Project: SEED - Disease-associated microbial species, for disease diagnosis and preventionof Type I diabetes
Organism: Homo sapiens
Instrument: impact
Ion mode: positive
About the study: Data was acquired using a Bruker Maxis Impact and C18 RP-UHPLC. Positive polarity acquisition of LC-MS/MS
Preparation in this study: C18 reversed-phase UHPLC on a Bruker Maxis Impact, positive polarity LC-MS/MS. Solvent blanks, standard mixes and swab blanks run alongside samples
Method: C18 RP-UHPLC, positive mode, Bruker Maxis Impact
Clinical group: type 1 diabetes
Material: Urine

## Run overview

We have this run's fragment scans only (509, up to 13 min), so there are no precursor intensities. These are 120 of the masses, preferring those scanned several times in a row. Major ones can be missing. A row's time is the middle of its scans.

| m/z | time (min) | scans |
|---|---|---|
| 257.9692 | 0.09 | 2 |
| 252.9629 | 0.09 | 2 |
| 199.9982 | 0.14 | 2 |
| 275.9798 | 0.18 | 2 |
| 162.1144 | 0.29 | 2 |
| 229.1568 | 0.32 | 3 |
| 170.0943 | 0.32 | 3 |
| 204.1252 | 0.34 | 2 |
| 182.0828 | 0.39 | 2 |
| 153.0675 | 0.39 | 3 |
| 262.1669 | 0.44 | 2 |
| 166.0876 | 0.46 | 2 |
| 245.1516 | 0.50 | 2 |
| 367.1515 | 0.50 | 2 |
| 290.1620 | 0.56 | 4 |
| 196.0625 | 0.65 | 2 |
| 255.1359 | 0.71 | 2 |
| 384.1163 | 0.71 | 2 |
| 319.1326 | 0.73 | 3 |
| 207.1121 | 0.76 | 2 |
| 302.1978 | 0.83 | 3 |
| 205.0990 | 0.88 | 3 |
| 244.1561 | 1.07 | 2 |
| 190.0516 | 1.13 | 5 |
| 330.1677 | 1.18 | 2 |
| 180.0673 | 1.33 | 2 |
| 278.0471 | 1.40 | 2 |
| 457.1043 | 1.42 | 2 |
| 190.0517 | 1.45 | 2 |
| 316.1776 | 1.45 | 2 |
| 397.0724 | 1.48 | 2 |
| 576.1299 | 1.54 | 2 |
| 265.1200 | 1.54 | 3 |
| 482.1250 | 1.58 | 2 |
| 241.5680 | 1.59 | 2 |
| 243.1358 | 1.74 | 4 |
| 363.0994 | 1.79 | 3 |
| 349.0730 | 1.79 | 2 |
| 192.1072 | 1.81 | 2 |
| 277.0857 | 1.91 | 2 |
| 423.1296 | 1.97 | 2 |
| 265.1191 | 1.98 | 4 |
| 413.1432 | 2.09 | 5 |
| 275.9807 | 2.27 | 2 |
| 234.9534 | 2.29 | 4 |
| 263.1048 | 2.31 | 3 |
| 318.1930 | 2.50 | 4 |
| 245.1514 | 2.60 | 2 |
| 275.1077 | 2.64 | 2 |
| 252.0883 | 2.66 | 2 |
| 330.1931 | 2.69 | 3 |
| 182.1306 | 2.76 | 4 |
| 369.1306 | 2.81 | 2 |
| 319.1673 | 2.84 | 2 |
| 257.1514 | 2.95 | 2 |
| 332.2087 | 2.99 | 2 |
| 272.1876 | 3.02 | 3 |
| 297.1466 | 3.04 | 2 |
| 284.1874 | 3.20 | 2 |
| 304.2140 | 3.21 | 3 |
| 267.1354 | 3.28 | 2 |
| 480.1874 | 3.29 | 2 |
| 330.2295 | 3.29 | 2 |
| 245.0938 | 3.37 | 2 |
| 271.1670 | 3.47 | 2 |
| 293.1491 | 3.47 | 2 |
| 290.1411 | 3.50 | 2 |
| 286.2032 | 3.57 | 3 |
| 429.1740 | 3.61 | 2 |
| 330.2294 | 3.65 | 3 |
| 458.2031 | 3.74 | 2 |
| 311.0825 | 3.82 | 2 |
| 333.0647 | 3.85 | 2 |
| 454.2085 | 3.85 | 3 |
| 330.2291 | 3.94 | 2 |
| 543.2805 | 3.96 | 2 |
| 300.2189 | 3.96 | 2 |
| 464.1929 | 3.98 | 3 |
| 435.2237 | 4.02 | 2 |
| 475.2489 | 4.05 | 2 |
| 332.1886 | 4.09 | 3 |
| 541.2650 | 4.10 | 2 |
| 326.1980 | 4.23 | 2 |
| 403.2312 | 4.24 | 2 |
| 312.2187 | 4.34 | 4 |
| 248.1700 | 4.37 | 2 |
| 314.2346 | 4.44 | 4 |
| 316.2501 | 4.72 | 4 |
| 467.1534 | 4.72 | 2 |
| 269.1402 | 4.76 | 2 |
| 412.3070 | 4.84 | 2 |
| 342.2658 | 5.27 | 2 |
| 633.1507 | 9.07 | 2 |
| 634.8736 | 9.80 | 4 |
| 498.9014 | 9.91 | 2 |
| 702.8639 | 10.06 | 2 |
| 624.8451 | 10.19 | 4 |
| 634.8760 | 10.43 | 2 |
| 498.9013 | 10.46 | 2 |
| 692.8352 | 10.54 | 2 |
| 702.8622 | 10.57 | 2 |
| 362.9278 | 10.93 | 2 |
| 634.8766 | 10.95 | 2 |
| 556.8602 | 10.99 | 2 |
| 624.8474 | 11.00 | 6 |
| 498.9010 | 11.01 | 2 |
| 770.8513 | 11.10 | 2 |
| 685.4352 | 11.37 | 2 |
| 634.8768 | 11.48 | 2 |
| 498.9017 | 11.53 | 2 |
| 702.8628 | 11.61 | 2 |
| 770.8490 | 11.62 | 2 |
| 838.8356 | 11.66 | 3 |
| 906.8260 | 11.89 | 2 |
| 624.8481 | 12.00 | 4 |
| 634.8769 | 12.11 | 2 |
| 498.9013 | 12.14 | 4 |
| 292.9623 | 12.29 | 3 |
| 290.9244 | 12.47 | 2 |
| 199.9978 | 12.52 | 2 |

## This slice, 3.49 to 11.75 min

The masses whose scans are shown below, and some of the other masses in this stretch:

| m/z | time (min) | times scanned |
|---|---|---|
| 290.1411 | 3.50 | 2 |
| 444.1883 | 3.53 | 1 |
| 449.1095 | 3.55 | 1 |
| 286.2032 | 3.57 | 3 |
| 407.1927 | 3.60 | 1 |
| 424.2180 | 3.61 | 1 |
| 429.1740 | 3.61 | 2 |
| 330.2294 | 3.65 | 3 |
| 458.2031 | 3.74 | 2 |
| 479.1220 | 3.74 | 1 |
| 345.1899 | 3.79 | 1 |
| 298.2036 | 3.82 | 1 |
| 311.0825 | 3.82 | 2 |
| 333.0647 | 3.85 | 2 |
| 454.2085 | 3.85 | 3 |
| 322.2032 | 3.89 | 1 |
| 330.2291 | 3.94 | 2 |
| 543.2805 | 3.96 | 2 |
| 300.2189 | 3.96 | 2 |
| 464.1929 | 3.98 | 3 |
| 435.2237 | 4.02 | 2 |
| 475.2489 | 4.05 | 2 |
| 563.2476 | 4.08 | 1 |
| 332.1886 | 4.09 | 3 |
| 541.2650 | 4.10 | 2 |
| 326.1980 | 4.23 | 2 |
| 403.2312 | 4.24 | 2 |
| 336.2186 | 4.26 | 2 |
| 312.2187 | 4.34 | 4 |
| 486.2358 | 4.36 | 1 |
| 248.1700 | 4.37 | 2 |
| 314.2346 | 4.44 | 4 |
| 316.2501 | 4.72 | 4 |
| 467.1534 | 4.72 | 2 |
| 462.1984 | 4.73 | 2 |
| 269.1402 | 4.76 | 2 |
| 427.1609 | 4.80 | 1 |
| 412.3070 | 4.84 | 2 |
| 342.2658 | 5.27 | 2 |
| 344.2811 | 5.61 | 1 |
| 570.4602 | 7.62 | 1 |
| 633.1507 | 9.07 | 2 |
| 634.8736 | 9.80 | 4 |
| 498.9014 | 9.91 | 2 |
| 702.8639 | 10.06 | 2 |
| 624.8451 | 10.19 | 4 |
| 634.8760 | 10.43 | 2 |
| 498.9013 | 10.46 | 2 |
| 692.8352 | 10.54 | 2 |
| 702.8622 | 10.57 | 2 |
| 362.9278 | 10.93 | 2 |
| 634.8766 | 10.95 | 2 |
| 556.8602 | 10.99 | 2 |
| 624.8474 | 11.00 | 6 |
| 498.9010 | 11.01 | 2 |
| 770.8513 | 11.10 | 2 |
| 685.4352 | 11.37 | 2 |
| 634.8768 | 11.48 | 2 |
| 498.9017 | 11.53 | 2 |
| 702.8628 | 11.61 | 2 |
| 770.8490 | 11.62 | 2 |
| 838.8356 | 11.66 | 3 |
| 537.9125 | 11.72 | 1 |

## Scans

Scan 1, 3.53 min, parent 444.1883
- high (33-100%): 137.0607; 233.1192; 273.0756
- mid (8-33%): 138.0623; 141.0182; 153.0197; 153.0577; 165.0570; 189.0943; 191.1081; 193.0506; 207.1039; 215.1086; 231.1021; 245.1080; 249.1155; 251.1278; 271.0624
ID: Peaks explained: 233.1192 C14H17O3+, 137.0607 C8H9O2+. Composition C20H30NO10+; not identified further. (p = 0.97)

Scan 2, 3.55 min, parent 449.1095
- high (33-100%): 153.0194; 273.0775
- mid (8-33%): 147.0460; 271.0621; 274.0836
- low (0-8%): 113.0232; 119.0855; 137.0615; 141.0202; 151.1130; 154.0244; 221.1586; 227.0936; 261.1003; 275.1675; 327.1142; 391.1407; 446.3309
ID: Fragments: 273.0775 C15H13O5+, 271.0621 C15H11O5+, 153.0194 C7H5O4+. Composition C21H21O11+; not identified further. (p = 0.98) Likely class: Flavonoids.

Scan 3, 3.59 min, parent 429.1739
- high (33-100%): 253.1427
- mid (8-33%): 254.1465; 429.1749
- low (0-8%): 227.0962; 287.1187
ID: Composition C18H30NaO10+; not identified further. (p = 0.98)

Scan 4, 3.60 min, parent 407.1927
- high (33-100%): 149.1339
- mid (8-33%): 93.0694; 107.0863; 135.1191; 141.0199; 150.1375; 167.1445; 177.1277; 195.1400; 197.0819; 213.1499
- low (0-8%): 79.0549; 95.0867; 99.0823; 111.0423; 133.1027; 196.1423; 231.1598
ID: Assigned ions: 195.1400 C12H19O2+, 167.1445 C11H19O+, 149.1339 C11H17+. C18H31O10+; most likely C18H30O10 as [M+H]+. No structure assigned. (p = 0.95)

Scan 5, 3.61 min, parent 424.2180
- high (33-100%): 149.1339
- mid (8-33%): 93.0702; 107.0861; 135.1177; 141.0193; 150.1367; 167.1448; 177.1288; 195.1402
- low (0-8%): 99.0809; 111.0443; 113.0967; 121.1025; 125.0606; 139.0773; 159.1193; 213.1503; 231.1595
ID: Appears at about the same time as scan 4, and the two masses fit one molecule, C18H30O10, as [M+H]+ there and [M+NH4]+ here. That would make the ion C18H34NO10+.

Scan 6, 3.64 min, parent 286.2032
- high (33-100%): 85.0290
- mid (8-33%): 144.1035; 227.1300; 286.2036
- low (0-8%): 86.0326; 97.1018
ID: Peaks explained: 227.1300 C12H19O4+, 144.1035 C7H14NO2+, 85.0290 C4H5O2+. Composition C15H28NO4+; not identified further. (p = 1.00) Likely class: Fatty Acyls.

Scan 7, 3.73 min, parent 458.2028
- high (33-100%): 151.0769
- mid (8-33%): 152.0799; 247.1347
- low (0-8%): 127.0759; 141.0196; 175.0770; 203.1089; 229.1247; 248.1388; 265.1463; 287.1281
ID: Peaks explained: 247.1347 C15H19O3+, 151.0769 C9H11O2+. C21H32NO10+; most likely C21H28O10 as [M+NH4]+. No structure assigned. (p = 1.00). Likely class: Organooxygen compounds.
Candidates for C21H28O10 [M+NH4]+, with the chance of each:
gamma-CEHC glucuronide, Cc1c(OC2OC(C(=O)O)C(O)C(O)C2O)cc2c(c1C)OC(C)(CCC(=O)O)CC2: 0.45
not listed: 0.55

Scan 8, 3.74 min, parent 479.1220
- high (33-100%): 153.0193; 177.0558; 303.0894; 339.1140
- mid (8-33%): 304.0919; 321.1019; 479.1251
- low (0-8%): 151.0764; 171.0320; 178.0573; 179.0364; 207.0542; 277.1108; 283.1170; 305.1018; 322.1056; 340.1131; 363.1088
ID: Fragment formulas: 339.1140 C16H19O8+, 303.0894 C16H15O6+. Composition C22H23O12+; not identified further. (p = 1.00) Likely class: Flavonoids.

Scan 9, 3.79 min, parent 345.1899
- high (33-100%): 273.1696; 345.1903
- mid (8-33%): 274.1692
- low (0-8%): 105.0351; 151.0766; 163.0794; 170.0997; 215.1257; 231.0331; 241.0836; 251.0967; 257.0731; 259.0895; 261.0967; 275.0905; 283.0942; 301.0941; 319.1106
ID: Fragments: 151.0766 C9H11O2+, 105.0351 C7H5O+. C15H30NaO7+; most likely C15H30O7 as [M+Na]+. No structure assigned. (p = 0.94).
Candidates for C15H30O7 [M+Na]+, with the chance of each:
CCCCOCCOCCOCCOCCOCCC(=O)O: 0.26
CC(O)COC(C)COC(C)COC(C)COCCC(=O)O: 0.07
CC(O)COC(C)COC(C)COC(C)COC(C)C(=O)O (in silico): 0.06
not listed: 0.61

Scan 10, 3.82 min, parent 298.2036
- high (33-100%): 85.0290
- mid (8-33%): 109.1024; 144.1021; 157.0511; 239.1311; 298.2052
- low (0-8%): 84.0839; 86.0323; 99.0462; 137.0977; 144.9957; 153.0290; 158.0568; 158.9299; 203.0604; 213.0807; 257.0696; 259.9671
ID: Assigned ions: 239.1311 C13H19O4+, 85.0290 C4H5O2+. Lipid: CAR 9:2 (C16H27NO4, [M+H]+).

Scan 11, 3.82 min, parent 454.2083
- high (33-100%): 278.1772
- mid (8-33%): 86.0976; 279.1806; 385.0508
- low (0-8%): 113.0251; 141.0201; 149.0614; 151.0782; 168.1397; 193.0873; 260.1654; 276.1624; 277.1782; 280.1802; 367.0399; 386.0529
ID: Assigned product ions: 278.1772 C16H24NO3+, 86.0976 C5H12N+. C22H32NO9+; most likely C22H31NO9 as [M+H]+. No structure assigned. (p = 0.97). Likely class: Organooxygen compounds.
Candidates for C22H31NO9 [M+H]+, with the chance of each:
O=C(O)C1OC(Oc2cc(CCCCC(=O)N3CCCCC3)ccc2O)C(O)C(O)C1O (in silico): 0.12
O=C(O)C1OC(Oc2ccc(CCCCC(=O)N3CCCCC3)cc2O)C(O)C(O)C1O (in silico): 0.10
not listed: 0.78

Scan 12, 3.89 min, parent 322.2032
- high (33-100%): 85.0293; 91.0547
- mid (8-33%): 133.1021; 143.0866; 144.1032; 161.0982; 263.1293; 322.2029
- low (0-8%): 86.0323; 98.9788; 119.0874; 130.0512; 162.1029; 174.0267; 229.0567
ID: Losses from the precursor: C3H9N to 263.1293. Fragment formulas: 91.0547 C7H7+, 85.0293 C4H5O2+. C18H28NO4+; most likely C18H27NO4 as [M+H]+. No structure assigned. (p = 0.84) Likely class: Fatty Acyls.

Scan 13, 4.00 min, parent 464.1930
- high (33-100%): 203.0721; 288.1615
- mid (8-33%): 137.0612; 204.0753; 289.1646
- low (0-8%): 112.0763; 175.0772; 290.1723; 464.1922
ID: Fragments: 288.1615 C17H22NO3+, 203.0721 C12H11O3+, 137.0612 C8H9O2+. C23H30NO9+; most likely C23H29NO9 as [M+H]+. No structure assigned. (p = 0.97). Likely class: Organooxygen compounds.
Candidates for C23H29NO9 [M+H]+, with the chance of each:
COc1cc(C=CC=CC(=O)N2CCCCC2)ccc1OC1OC(C(=O)O)C(O)C(O)C1O (in silico): 0.21
COc1ccc(C=CC=CC(=O)N2CCCCC2)cc1OC1OC(C(=O)O)C(O)C(O)C1O (in silico): 0.03
not listed: 0.76

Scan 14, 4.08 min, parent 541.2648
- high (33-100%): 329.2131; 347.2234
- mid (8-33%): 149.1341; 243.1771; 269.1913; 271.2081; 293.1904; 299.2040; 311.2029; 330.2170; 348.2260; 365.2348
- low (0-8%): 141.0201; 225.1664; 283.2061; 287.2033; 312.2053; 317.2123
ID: Assigned product ions: 347.2234 C21H31O4+, 329.2131 C21H29O3+. Tentatively CC12CCC(OC3OC(C(=O)O)C(O)C(O)C3O)CC1CCC1C2C(=O)CC2(C)C1CCC2(O)C(=O)CO or a related isomer (C27H40O11, [M+H]+). (p = 0.52). Likely class: Steroids and steroid derivatives.
Candidates for C27H40O11 [M+H]+, with the chance of each:
CC12CCC(OC3OC(C(=O)O)C(O)C(O)C3O)CC1CCC1C2C(=O)CC2(C)C1CCC2(O)C(=O)CO: 0.33
CC12CCC(O)CC1CCC1C2C(=O)CC2(C)C1CCC2(O)C(=O)COC1OC(C(=O)O)C(O)C(O)C1O: 0.23
not listed: 0.44

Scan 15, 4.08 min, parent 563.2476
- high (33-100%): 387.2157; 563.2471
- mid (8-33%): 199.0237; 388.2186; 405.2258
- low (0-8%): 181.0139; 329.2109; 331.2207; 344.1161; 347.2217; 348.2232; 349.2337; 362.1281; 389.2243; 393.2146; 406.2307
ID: Comes out with scan 14, and the two masses fit one molecule, C27H40O11, as [M+H]+ there and [M+Na]+ here. That would make the ion C27H40NaO11+.
Candidates for C27H40O11 [M+Na]+, with the chance of each:
Tetrahydroaldosterone-3-glucuronide, CC12CCC(OC3OC(C(=O)O)C(O)C(O)C3O)CC1CCC1C2C2CC3(C(O)O2)C(C(=O)CO)CCC13: 0.16
CC12CCC(O)CC1CCC1C2C(=O)CC2(C)C1CCC2(O)C(=O)COC1OC(C(=O)O)C(O)C(O)C1O: 0.12
not listed: 0.72

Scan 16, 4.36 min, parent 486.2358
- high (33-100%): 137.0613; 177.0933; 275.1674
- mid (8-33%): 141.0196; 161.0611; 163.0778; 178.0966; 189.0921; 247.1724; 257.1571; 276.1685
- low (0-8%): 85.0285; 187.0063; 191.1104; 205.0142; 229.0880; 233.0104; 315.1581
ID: C23H36NO10+; most likely C23H32O10 as [M+NH4]+. No structure assigned. (p = 0.95)

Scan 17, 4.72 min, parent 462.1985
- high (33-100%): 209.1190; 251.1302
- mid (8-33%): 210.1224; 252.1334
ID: Assigned ions: 251.1302 C14H19O4+, 209.1190 C12H17O3+. C20H32NO11+; most likely C20H28O11 as [M+NH4]+. No structure assigned. (p = 0.99)

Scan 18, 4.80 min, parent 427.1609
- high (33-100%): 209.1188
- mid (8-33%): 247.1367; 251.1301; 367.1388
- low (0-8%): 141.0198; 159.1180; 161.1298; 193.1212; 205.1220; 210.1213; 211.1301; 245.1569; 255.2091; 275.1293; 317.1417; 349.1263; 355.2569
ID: Assigned ions: 367.1388 C18H23O8+, 251.1301 C14H19O4+, 247.1367 C15H19O3+, 209.1188 C12H17O3+, 205.1220 C13H17O2+, 141.0198 C6H5O4+. Composition C20H27O10+; not identified further. (p = 0.98)

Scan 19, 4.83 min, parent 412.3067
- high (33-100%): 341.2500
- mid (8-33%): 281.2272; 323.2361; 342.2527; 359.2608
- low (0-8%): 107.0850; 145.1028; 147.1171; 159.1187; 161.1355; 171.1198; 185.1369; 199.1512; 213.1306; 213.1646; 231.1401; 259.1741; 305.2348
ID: Fragments: 359.2608 C23H35O3+, 341.2500 C23H33O2+, 323.2361 C23H31O+, 281.2272 C21H29+. Tentatively Norcholic acid, CC(CC(=O)O)C1CCC2C3C(O)CC4CC(O)CCC4(C)C3CC(O)C12C (C23H38O5, [M+NH4]+). (p = 0.52). Likely class: Steroids and steroid derivatives.
Candidates for C23H38O5 [M+NH4]+, with the chance of each:
Norcholic acid, CC(CC(=O)O)C1CCC2C3C(O)CC4CC(O)CCC4(C)C3CC(O)C12C: 0.52
CC(CCC(=O)O)C1CCC2C1C(O)CC1C2C(O)CC2CC(O)CCC21C: 0.08
CC(CCC(=O)O)C1CCC2C3C(O)CC4CC(O)CCC4C3CC(O)C12C: 0.05
Noravicholic acid, CC(CC(=O)O)C1C(O)CC2C3C(O)CC4CC(O)CCC4(C)C3CCC21C: 0.04
CC(CCC(=O)O)C1C(O)CC2C1CCC1C2C(O)CC2CC(O)CCC21C: 0.04
not listed: 0.27

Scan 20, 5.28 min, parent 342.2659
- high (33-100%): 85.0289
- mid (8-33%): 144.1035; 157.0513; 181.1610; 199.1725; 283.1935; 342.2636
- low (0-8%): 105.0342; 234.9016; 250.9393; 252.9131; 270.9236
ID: Fragments: 283.1935 C16H27O4+, 181.1610 C12H21O+, 85.0289 C4H5O2+. Level 3: CAR 12:1 | C19H35NO4 | [M+H]+.

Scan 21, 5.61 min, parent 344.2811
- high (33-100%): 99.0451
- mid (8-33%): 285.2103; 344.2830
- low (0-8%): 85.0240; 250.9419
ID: Losses from the precursor: C3H9N to 285.2103. Peaks explained: 285.2103 C16H29O4+, 99.0451 C5H7O2+. Tentative composition C19H38NO4+. (p = 0.77)

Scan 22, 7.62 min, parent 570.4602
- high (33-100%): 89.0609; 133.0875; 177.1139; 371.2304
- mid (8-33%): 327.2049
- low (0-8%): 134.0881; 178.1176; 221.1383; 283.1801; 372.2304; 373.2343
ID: Assigned ions: 371.2304 C16H35O9+, 177.1139 C8H17O4+, 133.0875 C6H13O3+, 89.0609 C4H9O2+. C29H64NO9+; most likely C29H60O9 as [M+NH4]+. No structure assigned. (p = 0.94). Likely class: Organooxygen compounds.
Candidates for C29H60O9 [M+NH4]+, with the chance of each:
CCCCCCCCCCCC(C)OCCOCCOCCOCCOCCOCCOCCOCCO: 0.26
CCCCCCCCCCCCCOCCOCCOCCOCCOCCOCCOCCOCCO: 0.14
CCCCCCCCCCC(CC)OCCOCCOCCOCCOCCOCCOCCOCCO (in silico): 0.04
CCCCCCC(CCCCCC)OCCOCCOCCOCCOCCOCCOCCOCCO (in silico): 0.03
not listed: 0.53

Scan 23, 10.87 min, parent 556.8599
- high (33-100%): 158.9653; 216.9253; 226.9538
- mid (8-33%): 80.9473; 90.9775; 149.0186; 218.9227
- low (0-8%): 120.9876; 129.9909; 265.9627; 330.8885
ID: Reads as inorganic or metal-containing ion. (p = 0.80)

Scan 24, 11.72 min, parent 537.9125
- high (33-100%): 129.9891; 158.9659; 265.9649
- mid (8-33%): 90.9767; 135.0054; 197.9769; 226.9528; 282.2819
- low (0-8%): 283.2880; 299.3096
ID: Reads as inorganic or metal-containing ion. (p = 0.80)

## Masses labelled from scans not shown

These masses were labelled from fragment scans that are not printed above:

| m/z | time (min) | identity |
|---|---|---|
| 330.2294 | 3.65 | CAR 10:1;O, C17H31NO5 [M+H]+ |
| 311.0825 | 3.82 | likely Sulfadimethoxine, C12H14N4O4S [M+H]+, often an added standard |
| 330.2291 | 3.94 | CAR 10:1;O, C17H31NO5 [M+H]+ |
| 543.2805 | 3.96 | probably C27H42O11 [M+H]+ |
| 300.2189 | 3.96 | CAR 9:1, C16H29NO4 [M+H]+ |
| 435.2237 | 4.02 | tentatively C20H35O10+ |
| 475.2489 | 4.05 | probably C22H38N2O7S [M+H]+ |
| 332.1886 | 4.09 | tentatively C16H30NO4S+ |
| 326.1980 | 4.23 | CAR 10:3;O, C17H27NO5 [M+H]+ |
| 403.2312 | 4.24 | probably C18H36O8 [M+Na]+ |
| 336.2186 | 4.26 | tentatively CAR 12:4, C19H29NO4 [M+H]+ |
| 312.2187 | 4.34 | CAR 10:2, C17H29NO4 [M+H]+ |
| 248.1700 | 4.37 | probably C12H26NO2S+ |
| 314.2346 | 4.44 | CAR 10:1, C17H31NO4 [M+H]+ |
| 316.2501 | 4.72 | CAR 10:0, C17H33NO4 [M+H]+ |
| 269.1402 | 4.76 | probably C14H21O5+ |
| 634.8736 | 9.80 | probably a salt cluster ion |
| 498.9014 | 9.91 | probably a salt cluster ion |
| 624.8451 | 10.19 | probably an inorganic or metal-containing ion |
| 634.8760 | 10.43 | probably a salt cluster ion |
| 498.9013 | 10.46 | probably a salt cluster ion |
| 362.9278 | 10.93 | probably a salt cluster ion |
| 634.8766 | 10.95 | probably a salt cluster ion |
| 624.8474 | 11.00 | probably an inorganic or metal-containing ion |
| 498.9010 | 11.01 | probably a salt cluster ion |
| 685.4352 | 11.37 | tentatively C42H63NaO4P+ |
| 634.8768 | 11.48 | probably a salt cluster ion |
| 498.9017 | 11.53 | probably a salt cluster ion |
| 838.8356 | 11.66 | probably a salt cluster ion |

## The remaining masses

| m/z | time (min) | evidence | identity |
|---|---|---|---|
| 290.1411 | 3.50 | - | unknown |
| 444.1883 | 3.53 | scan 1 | C20H30NO10+ |
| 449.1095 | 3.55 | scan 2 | C21H21O11+ |
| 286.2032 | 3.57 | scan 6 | C15H28NO4+ |
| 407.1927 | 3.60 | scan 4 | probably C18H30O10 [M+H]+ |
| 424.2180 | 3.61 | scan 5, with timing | probably [M+NH4]+ of the molecule that gives 407.1927 (C18H30O10) |
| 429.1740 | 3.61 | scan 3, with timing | probably [M+Na]+ of the molecule that gives 407.1927 (C18H30O10) |
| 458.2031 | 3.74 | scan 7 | probably C21H28O10 [M+NH4]+ |
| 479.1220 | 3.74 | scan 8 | C22H23O12+ |
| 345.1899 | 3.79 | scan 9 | probably C15H30O7 [M+Na]+ |
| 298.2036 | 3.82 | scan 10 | CAR 9:2, C16H27NO4 [M+H]+ |
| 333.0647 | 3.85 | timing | probably [M+Na]+ of the molecule that gives 311.0825 (likely Sulfadimethoxine), often an added standard |
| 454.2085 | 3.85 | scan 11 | probably C22H31NO9 [M+H]+ |
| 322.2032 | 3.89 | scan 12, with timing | probably C18H27NO4 [M+H]+, though it may just be [M+Na]+ of the molecule that gives 300.2189 (CAR 9:1) |
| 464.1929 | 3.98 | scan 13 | probably C23H29NO9 [M+H]+ |
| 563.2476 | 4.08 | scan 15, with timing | probably [M+Na]+ of the molecule that gives 541.2650 (C27H40O11) |
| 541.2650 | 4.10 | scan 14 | tentatively CC12CCC(OC3OC(C(=O)O)C(O)C(O)C3O)CC1CCC1C2C(=O)CC2(C)C1CCC2(O)C(=O)CO or an isomer, C27H40O11 [M+H]+ |
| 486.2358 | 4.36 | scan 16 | probably C23H32O10 [M+NH4]+ |
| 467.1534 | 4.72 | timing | probably [M+Na]+ of the molecule that gives 462.1984 (C20H28O11) |
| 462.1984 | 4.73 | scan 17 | probably C20H28O11 [M+NH4]+ |
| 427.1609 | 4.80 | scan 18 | C20H27O10+ |
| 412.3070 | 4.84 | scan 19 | tentatively Norcholic acid, C23H38O5 [M+NH4]+ |
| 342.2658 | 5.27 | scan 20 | CAR 12:1, C19H35NO4 [M+H]+ |
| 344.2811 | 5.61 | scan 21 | tentatively C19H38NO4+ |
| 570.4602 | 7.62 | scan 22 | probably C29H60O9 [M+NH4]+ |
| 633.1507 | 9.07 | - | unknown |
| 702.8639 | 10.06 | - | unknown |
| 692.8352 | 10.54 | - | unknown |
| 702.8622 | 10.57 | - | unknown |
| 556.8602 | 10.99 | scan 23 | probably an inorganic or metal-containing ion |
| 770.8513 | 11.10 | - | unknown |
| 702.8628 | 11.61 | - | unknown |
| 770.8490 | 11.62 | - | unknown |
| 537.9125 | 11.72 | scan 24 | probably an inorganic or metal-containing ion |

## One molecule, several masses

- At 3.60 min, 3 masses probably come from one molecule, C18H30O10: 407.1927 [M+H]+, 429.1740 [M+Na]+ and 424.2180 [M+NH4]+.
- At 3.82 min, 2 masses probably come from one molecule, likely Sulfadimethoxine (C12H14N4O4S), often an added standard: 311.0825 [M+H]+ and 333.0647 [M+Na]+.
- At 4.10 min, 2 masses probably come from one molecule, tentatively CC12CCC(OC3OC(C(=O)O)C(O)C(O)C3O)CC1CCC1C2C(=O)CC2(C)C1CCC2(O)C(=O)CO or an isomer (C27H40O11): 541.2650 [M+H]+ and 563.2476 [M+Na]+.
- At 4.73 min, 2 masses probably come from one molecule, C20H28O11: 462.1984 [M+NH4]+ and 467.1534 [M+Na]+.